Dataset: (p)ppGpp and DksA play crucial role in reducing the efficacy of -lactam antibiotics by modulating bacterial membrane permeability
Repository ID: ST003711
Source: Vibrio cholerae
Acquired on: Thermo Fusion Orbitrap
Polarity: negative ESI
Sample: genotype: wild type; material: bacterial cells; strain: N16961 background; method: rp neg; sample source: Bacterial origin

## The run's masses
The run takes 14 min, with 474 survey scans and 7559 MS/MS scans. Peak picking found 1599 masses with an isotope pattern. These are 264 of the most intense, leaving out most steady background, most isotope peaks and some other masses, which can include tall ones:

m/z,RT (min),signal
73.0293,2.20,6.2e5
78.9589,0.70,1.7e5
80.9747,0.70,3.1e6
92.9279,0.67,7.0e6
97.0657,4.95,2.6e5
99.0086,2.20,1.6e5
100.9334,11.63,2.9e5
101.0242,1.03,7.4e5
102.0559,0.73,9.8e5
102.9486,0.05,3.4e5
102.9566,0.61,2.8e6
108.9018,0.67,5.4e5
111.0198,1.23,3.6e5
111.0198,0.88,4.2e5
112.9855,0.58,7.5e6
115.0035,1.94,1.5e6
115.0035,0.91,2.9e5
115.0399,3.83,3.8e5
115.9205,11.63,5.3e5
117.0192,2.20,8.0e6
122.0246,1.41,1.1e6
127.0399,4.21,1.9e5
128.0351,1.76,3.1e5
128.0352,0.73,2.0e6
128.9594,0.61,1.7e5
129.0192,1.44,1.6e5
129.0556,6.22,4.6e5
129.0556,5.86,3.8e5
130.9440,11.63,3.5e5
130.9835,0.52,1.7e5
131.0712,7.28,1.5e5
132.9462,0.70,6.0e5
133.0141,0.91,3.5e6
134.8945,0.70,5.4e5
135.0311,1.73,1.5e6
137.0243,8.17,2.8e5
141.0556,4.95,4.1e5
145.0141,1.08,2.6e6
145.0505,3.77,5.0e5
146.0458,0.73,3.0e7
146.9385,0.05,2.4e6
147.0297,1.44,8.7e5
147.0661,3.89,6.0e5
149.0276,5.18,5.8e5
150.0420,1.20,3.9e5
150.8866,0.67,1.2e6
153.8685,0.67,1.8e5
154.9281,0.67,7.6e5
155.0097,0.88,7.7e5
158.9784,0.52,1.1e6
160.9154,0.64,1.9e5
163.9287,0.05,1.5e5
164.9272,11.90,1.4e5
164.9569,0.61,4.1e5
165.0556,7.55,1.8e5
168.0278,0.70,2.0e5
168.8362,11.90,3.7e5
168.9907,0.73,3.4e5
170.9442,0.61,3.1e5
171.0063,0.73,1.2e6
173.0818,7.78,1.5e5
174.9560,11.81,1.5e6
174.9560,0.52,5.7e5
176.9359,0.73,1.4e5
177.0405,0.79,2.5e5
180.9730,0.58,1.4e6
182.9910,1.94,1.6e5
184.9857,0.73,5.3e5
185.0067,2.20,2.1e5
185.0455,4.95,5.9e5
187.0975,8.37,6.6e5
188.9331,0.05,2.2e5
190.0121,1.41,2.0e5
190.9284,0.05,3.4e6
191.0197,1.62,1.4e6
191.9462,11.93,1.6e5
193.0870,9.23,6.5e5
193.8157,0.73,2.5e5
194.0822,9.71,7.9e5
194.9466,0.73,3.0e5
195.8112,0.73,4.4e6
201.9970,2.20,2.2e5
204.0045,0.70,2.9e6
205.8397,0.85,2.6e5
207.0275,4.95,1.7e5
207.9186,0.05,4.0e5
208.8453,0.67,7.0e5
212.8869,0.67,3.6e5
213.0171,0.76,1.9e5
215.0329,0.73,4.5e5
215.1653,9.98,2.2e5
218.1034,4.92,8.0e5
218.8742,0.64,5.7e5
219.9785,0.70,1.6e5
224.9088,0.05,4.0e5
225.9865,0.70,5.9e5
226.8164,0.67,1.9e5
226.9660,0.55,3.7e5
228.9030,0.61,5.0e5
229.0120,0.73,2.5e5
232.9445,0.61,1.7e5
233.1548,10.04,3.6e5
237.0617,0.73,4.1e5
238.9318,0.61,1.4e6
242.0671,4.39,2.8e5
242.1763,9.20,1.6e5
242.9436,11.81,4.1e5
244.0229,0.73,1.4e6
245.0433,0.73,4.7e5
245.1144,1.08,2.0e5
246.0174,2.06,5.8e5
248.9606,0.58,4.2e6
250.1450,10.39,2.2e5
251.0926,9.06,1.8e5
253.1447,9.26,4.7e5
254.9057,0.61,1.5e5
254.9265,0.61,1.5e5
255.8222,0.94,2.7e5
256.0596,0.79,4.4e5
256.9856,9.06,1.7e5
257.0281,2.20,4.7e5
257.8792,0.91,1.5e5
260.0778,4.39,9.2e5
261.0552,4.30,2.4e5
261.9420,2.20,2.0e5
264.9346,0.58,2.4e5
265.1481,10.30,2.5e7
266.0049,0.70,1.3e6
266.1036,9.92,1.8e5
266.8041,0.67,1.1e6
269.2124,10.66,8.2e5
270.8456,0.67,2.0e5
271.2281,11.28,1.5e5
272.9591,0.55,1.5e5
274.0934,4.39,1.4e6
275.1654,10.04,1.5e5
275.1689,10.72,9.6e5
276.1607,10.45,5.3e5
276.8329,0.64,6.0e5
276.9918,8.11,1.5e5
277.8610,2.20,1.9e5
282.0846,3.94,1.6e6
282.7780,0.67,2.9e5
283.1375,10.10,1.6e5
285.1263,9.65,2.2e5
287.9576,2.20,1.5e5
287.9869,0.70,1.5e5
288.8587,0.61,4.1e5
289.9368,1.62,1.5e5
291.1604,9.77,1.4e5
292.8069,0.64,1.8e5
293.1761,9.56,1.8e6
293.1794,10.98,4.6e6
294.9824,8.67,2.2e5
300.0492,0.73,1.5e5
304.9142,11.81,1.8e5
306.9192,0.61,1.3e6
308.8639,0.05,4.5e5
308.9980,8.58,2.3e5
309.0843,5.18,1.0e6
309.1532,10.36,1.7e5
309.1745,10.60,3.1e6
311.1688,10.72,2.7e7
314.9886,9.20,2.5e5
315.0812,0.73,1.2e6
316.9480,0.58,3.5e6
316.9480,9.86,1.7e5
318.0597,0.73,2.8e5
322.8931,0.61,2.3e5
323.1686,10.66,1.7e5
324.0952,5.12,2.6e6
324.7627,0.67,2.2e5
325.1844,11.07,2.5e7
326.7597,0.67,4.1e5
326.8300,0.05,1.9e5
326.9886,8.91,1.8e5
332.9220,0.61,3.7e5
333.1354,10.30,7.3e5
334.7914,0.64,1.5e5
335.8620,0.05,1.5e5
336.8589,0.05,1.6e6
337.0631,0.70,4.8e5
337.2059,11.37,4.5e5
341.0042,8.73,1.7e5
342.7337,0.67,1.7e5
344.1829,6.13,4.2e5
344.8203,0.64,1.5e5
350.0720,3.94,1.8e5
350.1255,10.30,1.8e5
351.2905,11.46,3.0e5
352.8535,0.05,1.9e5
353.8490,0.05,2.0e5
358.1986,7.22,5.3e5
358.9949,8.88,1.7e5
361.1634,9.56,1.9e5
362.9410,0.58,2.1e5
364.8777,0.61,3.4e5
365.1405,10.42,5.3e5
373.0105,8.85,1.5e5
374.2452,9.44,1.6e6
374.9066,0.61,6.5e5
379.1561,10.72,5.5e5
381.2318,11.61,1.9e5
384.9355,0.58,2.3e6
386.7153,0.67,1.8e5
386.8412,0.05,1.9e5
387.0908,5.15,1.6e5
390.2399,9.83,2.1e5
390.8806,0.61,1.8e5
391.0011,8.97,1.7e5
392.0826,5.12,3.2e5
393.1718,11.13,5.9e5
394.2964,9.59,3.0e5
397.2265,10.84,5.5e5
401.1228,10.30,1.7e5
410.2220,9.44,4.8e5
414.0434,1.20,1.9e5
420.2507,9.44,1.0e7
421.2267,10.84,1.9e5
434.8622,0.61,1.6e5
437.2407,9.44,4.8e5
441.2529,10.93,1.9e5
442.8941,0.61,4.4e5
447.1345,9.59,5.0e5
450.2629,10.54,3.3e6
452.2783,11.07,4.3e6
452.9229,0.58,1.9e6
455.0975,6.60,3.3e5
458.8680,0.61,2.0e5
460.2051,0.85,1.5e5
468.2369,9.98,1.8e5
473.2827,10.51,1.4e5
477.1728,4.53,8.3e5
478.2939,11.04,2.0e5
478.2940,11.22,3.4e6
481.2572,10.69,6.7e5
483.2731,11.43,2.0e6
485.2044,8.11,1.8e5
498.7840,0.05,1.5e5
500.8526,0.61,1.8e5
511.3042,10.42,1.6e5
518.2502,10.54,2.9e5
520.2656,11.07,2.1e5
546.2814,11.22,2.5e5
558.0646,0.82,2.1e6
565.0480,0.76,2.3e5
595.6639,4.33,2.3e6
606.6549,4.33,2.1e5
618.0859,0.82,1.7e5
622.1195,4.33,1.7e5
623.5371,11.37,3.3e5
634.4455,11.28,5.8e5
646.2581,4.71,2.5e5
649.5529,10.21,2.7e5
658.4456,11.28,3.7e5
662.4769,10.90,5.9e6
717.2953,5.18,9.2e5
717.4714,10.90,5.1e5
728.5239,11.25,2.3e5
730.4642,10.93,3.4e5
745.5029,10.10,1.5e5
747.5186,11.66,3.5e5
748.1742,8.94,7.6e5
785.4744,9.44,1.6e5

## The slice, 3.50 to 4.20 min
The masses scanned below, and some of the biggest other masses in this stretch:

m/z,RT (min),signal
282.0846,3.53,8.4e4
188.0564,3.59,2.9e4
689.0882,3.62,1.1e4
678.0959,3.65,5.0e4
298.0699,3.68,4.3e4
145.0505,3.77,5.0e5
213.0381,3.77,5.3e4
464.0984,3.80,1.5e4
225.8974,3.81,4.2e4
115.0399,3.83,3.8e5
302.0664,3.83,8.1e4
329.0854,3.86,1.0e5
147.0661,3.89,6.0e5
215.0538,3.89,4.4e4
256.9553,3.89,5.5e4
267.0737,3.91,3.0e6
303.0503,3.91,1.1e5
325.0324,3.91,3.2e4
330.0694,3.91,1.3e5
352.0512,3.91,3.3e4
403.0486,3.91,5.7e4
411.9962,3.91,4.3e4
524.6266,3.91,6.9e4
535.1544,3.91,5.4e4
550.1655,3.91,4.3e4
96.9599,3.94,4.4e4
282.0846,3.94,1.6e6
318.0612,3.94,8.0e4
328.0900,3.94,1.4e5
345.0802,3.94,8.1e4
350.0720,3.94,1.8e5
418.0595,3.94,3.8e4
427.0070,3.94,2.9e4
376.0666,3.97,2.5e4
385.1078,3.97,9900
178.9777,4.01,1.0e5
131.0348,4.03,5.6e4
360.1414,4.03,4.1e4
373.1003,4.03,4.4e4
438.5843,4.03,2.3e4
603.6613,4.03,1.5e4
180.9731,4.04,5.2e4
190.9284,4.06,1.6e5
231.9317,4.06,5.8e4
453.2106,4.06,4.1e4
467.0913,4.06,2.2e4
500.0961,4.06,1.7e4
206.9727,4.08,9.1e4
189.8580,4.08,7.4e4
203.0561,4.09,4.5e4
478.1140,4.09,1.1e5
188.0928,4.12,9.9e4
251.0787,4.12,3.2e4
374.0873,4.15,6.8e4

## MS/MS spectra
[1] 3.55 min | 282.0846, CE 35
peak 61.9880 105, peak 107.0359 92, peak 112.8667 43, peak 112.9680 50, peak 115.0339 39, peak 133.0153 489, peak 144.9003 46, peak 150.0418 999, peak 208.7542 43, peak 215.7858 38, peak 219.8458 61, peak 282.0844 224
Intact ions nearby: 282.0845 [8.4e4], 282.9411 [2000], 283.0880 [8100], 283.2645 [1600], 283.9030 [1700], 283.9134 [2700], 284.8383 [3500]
Ion formula C10H12N5O5-; adduct and structure open.
Peak assignments:
  107.0359: C4H3N4-
  150.0418: C5H4N5O-
  282.0844: C10H12N5O5- (precursor)

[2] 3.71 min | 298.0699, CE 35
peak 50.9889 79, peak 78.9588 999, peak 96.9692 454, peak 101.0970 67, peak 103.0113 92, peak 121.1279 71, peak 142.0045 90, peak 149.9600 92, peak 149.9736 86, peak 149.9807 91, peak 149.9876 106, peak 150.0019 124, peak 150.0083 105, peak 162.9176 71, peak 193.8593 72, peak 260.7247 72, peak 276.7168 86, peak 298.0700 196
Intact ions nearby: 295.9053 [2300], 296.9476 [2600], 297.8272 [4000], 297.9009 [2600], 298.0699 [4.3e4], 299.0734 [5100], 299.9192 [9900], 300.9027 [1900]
Likely formula C9H18NO8P ([M-H]-, ion C9H17NO8P-). Likely class: Carboxylic acids and derivatives.
Possible structures for C9H18NO8P [M-H]- (probability):
  Phosphopantothenic acid, CC(C)(COP(=O)(O)O)C(O)C(=O)NCCC(=O)O, p=43%
  O=C(O)C1CCCN1CC(O)C(O)COP(=O)(O)O, p=8%
  CC(C)(CO)C(O)C(=O)NCCC(=O)OP(=O)(O)O, p=7%
  CC(C)CC(NC(COP(=O)(O)O)C(=O)O)C(=O)O (in silico), p=4%
  something else, p=38%
Peak assignments:
  78.9588: O3P-
  96.9692: H2O4P-
  101.0970: C6H13O-
  149.9600: C2HNO5P-
  298.0700: C9H17NO8P- (precursor)

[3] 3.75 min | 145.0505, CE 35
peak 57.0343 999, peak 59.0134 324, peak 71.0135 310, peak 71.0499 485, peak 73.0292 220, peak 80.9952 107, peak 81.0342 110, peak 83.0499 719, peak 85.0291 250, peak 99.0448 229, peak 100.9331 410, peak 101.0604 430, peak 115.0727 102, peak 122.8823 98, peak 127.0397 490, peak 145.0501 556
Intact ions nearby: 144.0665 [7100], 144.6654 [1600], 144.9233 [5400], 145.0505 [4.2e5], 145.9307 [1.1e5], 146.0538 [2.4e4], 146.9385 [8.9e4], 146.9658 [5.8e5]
Ion formula C6H9O4-; adduct and structure open.
Peak assignments:
  57.0343: C3H5O-
  59.0134: C2H3O2-
  71.0135: C3H3O2-
  71.0499: C4H7O-
  73.0292: C3H5O2-
  81.0342: C5H5O-
  83.0499: C5H7O-
  85.0291: C4H5O2-
  99.0448: C5H7O2-
  101.0604: C5H9O2-
  127.0397: C6H7O3-
  145.0501: C6H9O4- (precursor)

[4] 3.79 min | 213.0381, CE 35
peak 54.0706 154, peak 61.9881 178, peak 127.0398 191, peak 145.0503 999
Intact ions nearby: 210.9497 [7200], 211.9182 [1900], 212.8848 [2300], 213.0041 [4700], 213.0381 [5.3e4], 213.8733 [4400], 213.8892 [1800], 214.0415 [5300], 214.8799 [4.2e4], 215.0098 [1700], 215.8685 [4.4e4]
Ion formula C7H10NaO6-; adduct and structure open. Another ion of the same compound would help confirm this.
Peak assignments:
  127.0398: C6H7O3-
  145.0503: C6H9O4-

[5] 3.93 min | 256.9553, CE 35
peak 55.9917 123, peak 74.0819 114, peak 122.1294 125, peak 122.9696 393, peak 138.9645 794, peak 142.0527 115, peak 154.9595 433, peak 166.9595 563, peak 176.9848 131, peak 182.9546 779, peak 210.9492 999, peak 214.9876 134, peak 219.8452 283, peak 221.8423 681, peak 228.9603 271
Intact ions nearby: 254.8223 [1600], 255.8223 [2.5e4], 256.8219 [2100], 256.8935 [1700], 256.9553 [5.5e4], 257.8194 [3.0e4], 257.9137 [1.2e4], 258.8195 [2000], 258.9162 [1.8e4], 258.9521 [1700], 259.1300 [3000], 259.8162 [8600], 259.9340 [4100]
Reads as inorganic or metal-containing ion.

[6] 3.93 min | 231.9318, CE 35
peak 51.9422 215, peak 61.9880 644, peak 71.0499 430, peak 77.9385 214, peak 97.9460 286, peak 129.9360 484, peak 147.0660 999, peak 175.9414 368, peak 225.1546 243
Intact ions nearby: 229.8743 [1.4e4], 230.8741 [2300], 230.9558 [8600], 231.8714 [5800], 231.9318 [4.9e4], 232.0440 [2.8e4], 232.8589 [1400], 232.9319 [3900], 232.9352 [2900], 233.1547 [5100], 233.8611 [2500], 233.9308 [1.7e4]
Reads as inorganic or metal-containing ion. A better scan would help confirm this.

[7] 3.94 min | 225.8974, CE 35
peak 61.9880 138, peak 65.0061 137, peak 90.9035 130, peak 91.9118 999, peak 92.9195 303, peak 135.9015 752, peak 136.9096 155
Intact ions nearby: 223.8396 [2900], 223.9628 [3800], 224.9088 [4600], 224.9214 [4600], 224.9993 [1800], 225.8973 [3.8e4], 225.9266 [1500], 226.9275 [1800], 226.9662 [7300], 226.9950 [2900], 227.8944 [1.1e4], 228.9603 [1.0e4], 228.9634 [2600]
Reads as inorganic or metal-containing ion.

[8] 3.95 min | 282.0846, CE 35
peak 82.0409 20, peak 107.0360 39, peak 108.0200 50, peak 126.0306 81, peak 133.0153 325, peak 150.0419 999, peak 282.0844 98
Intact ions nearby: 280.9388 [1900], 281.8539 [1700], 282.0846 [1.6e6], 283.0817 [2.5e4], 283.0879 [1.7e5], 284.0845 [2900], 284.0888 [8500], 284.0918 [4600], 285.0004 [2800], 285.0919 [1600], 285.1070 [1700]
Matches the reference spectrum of Guanosine. Formula C10H13N5O5, ion [M-H]-, structure Nc1nc(=O)c2ncn(C3OC(CO)C(O)C3O)c2[nH]1. Stereochemistry is not determined. Compound class: Purine nucleosides.
Peak assignments:
  82.0409: C3H4N3-
  107.0360: C4H3N4-
  108.0200: C4H2N3O-
  126.0306: C4H4N3O2-
  150.0419: C5H4N5O- from *n1cnc2c(=O)nc(N)[nH]c21
  282.0844: C10H12N5O5- (precursor)

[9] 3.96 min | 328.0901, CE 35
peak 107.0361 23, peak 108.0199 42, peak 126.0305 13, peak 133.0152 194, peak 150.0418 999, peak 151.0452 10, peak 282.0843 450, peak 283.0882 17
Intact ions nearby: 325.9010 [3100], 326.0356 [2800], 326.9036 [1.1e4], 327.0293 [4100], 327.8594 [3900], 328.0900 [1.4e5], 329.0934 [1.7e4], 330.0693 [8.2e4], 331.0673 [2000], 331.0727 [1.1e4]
Comes out with scan 8, and the two masses fit one molecule, C10H13N5O5, as [M-H]- there and [M+HCOO]- here. That would make the ion C11H14N5O7-.
Peak assignments:
  108.0199: C4H2N3O-
  150.0418: C5H4N5O-
  282.0843: C10H12N5O5-

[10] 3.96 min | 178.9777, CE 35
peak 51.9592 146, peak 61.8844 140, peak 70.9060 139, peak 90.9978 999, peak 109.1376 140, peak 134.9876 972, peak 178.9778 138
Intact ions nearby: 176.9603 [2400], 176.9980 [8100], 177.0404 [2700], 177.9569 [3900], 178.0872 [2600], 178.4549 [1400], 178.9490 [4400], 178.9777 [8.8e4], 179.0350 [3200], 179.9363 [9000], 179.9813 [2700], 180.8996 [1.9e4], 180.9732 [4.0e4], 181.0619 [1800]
Reads as inorganic or metal-containing ion.

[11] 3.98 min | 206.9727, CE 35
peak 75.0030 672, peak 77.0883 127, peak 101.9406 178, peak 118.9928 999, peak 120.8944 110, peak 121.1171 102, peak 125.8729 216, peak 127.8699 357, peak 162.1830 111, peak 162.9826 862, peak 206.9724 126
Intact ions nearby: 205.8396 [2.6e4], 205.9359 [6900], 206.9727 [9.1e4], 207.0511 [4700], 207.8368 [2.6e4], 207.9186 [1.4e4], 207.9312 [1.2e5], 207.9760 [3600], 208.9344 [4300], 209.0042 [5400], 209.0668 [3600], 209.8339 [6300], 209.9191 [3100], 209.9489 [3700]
Reads as inorganic or metal-containing ion.

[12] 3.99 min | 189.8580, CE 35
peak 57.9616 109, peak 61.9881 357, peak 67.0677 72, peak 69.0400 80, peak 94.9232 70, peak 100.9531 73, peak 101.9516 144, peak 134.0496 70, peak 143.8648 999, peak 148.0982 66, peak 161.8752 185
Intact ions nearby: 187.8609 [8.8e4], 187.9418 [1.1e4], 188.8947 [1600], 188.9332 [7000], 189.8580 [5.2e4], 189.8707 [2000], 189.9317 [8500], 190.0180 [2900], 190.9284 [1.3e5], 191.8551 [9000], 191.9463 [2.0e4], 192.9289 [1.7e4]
Reads as inorganic or metal-containing ion.

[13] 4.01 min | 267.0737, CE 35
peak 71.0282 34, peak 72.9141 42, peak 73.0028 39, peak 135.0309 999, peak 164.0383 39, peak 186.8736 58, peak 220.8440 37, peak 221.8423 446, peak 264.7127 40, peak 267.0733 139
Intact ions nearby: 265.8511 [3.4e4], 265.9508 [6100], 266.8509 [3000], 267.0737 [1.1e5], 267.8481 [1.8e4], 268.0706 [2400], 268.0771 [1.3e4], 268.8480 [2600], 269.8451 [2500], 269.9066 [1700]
[M-H]- of C10H12N4O5; best candidate, uncertain: Inosine, O=c1nc[nH]c2c1ncn2C1OC(CO)C(O)C1O. Likely class: Purine nucleosides.
Possible structures for C10H12N4O5 [M-H]- (probability):
  Inosine, O=c1nc[nH]c2c1ncn2C1OC(CO)C(O)C1O, p=67%
  Allopurinol riboside, OCC1OC(n2ncc3c(O)ncnc32)C(O)C1O, p=10%
  2-(hydroxymethyl)-5-(2-hydroxypurin-9-yl)oxolane-3,4-diol, O=c1nc2c(c[nH]1)ncn2C1OC(CO)C(O)C1O, p=5%
  2-(hydroxymethyl)-5-(7H-purin-6-yloxy)oxolane-3,4-diol, OCC1OC(Oc2ncnc3nc[nH]c23)C(O)C1O, p=5%
  2-(6-hydroxypurin-9-yl)oxane-3,4,5-triol, Oc1ncnc2c1ncn2C1OCC(O)C(O)C1O, p=4%
  something else, p=9%
Peak assignments:
  135.0309: C5H3N4O-
  267.0733: C10H11N4O5- (precursor)

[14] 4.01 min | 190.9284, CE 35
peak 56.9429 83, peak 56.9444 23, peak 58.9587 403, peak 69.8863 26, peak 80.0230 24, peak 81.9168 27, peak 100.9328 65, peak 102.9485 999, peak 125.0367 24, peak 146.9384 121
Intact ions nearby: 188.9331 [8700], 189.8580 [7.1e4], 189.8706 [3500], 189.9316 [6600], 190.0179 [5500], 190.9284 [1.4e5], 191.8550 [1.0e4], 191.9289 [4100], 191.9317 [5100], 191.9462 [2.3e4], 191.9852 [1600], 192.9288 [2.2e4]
Reads as inorganic or metal-containing ion.

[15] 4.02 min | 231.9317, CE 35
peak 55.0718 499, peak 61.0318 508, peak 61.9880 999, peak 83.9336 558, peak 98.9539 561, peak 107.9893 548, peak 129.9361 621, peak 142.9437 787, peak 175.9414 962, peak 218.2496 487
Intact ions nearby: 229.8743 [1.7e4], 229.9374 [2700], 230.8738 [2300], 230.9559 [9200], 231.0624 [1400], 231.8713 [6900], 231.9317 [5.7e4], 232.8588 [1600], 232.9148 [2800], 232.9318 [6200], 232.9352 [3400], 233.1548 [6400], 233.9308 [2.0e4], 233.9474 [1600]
Reads as inorganic or metal-containing ion. A better scan would help confirm this.

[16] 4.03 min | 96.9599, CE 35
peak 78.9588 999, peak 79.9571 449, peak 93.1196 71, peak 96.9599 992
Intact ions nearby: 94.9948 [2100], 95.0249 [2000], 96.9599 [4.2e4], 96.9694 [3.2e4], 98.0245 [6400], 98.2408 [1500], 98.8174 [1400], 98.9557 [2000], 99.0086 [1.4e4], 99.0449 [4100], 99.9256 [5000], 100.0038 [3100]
Reads as inorganic or metal-containing ion. A better scan would help confirm this.

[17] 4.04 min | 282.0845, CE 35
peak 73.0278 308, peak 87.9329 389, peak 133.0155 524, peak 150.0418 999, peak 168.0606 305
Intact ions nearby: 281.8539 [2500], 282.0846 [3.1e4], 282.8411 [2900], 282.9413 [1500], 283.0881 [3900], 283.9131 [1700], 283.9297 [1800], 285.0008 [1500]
[M-H]- of C10H13N5O5; a weak lead is Guanosine, Nc1nc2c(ncn2C2OC(CO)C(O)C2O)c(=O)[nH]1 or something close to it.
Possible structures for C10H13N5O5 [M-H]- (probability):
  Guanosine, Nc1nc2c(ncn2C2OC(CO)C(O)C2O)c(=O)[nH]1, p=34%
  Crotonoside, Nc1nc(O)nc2c1ncn2C1OC(CO)C(O)C1O, p=9%
  9-pentofuranosyl-9H-purin-6-amine 1-oxide, N=c1c2ncn(C3OC(CO)C(O)C3O)c2ncn1O, p=3%
  something else, p=54%
Peak assignments:
  150.0418: C5H4N5O-

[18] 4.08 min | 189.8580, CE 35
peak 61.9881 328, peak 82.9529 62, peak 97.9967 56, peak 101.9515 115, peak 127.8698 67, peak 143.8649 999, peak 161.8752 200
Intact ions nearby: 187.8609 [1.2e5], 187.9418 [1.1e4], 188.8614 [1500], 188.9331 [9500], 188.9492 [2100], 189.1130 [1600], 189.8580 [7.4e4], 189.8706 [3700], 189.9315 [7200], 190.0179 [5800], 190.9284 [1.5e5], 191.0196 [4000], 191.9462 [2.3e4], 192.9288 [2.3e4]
Reads as inorganic or metal-containing ion.

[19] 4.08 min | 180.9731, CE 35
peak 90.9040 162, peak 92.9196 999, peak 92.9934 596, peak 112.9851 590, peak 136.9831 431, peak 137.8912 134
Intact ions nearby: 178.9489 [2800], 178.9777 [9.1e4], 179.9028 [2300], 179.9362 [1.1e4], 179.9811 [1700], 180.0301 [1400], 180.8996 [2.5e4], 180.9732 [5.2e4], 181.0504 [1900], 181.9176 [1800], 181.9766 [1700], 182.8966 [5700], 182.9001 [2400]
Ion formula C3HF3NaO4-; adduct and structure open. Likely class: Carboxylic acids and derivatives. Another ion of the same compound would help confirm this.
Peak assignments:
  112.9851: C2F3O2-
  136.9831: C2HF3NaO2-

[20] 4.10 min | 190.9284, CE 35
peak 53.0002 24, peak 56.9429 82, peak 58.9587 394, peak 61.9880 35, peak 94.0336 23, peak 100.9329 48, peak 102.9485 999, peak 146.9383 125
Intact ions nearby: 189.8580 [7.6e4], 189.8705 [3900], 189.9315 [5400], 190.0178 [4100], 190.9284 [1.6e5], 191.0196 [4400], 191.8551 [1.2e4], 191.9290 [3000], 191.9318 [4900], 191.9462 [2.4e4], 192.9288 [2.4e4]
Reads as inorganic or metal-containing ion.

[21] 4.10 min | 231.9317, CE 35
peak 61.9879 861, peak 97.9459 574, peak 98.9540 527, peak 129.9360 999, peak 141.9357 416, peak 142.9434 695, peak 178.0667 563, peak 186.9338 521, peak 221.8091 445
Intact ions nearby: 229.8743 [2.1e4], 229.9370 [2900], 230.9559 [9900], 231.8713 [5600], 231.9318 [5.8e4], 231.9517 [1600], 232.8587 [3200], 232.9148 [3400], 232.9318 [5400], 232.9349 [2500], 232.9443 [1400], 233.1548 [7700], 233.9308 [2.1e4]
Reads as inorganic or metal-containing ion.

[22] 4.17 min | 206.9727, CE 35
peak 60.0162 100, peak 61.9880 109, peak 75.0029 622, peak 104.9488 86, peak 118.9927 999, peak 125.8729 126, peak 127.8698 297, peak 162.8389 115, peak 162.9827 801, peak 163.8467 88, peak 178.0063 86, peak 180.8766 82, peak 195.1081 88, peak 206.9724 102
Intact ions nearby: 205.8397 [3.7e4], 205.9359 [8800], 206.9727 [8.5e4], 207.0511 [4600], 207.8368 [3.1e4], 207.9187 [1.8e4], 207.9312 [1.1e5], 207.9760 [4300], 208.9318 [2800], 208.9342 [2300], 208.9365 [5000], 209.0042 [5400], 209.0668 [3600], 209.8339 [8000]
Reads as inorganic or metal-containing ion.

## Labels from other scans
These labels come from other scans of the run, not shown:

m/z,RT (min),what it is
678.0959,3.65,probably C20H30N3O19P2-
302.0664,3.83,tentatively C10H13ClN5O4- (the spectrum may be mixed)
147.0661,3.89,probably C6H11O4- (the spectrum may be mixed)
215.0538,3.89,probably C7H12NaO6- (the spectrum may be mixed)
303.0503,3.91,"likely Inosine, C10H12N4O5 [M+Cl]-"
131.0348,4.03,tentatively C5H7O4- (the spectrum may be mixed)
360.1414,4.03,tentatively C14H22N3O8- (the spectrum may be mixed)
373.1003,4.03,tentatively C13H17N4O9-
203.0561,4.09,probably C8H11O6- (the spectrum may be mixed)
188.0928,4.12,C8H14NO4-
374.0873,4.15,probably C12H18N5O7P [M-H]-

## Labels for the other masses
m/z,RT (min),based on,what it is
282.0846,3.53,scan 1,C10H12N5O5-
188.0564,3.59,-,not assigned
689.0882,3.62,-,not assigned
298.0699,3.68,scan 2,probably C9H18NO8P [M-H]-
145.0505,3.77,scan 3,C6H9O4-
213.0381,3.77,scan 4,probably C7H10NaO6-
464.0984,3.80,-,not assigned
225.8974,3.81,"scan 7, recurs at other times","probably an inorganic or metal-containing ion (perhaps background, or a peak's tail)"
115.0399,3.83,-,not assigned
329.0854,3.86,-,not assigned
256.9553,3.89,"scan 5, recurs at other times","probably an inorganic or metal-containing ion (perhaps background, or a peak's tail)"
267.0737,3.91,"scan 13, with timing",probably [M-H]- of the molecule that gives 303.0503 (likely Inosine)
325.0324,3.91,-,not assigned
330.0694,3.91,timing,probably [M+NO3]- of the molecule that gives 303.0503 (likely Inosine)
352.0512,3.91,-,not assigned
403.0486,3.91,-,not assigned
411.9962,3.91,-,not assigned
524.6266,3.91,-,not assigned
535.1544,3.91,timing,probably [2M-H]- of the molecule that gives 303.0503 (likely Inosine)
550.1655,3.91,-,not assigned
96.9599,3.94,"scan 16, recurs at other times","probably an inorganic or metal-containing ion (perhaps background, or a peak's tail)"
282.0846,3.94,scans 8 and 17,"putatively Guanosine, C10H13N5O5 [M-H]-"
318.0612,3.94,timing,probably [M+Cl]- of the molecule that gives 282.0846 (putatively Guanosine)
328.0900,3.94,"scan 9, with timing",probably [M+HCOO]- of the molecule that gives 282.0846 (putatively Guanosine)
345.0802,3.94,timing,probably [M+NO3]- of the molecule that gives 282.0846 (putatively Guanosine)
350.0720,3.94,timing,probably [M-H+HCOONa]- of the molecule that gives 282.0846 (putatively Guanosine)
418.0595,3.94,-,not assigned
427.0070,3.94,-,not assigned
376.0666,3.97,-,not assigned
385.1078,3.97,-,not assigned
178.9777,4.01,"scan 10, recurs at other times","probably an inorganic or metal-containing ion (perhaps background, or a peak's tail)"
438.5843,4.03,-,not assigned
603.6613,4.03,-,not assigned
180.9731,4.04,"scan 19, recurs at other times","probably C3HF3NaO4- (perhaps background, or a peak's tail)"
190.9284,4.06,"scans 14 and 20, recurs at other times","probably an inorganic or metal-containing ion (perhaps background, or a peak's tail)"
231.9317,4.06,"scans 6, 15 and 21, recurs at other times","probably an inorganic or metal-containing ion (perhaps background, or a peak's tail)"
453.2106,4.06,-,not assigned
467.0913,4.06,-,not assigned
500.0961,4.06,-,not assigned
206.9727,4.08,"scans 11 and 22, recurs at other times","probably an inorganic or metal-containing ion (perhaps background, or a peak's tail)"
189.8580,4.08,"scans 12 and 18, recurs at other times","probably an inorganic or metal-containing ion (perhaps background, or a peak's tail)"
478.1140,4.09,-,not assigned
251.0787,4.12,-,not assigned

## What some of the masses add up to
- At 3.91 min, 4 masses probably come from one molecule, likely Inosine (C10H12N4O5): 303.0503 [M+Cl]-, 267.0737 [M-H]-, 330.0694 [M+NO3]- and 535.1544 [2M-H]-.
- At 3.94 min, 5 masses probably come from one molecule, putatively Guanosine (C10H13N5O5): 282.0846 [M-H]-, 328.0900 [M+HCOO]-, 318.0612 [M+Cl]-, 345.0802 [M+NO3]- and 350.0720 [M-H+HCOONa]-.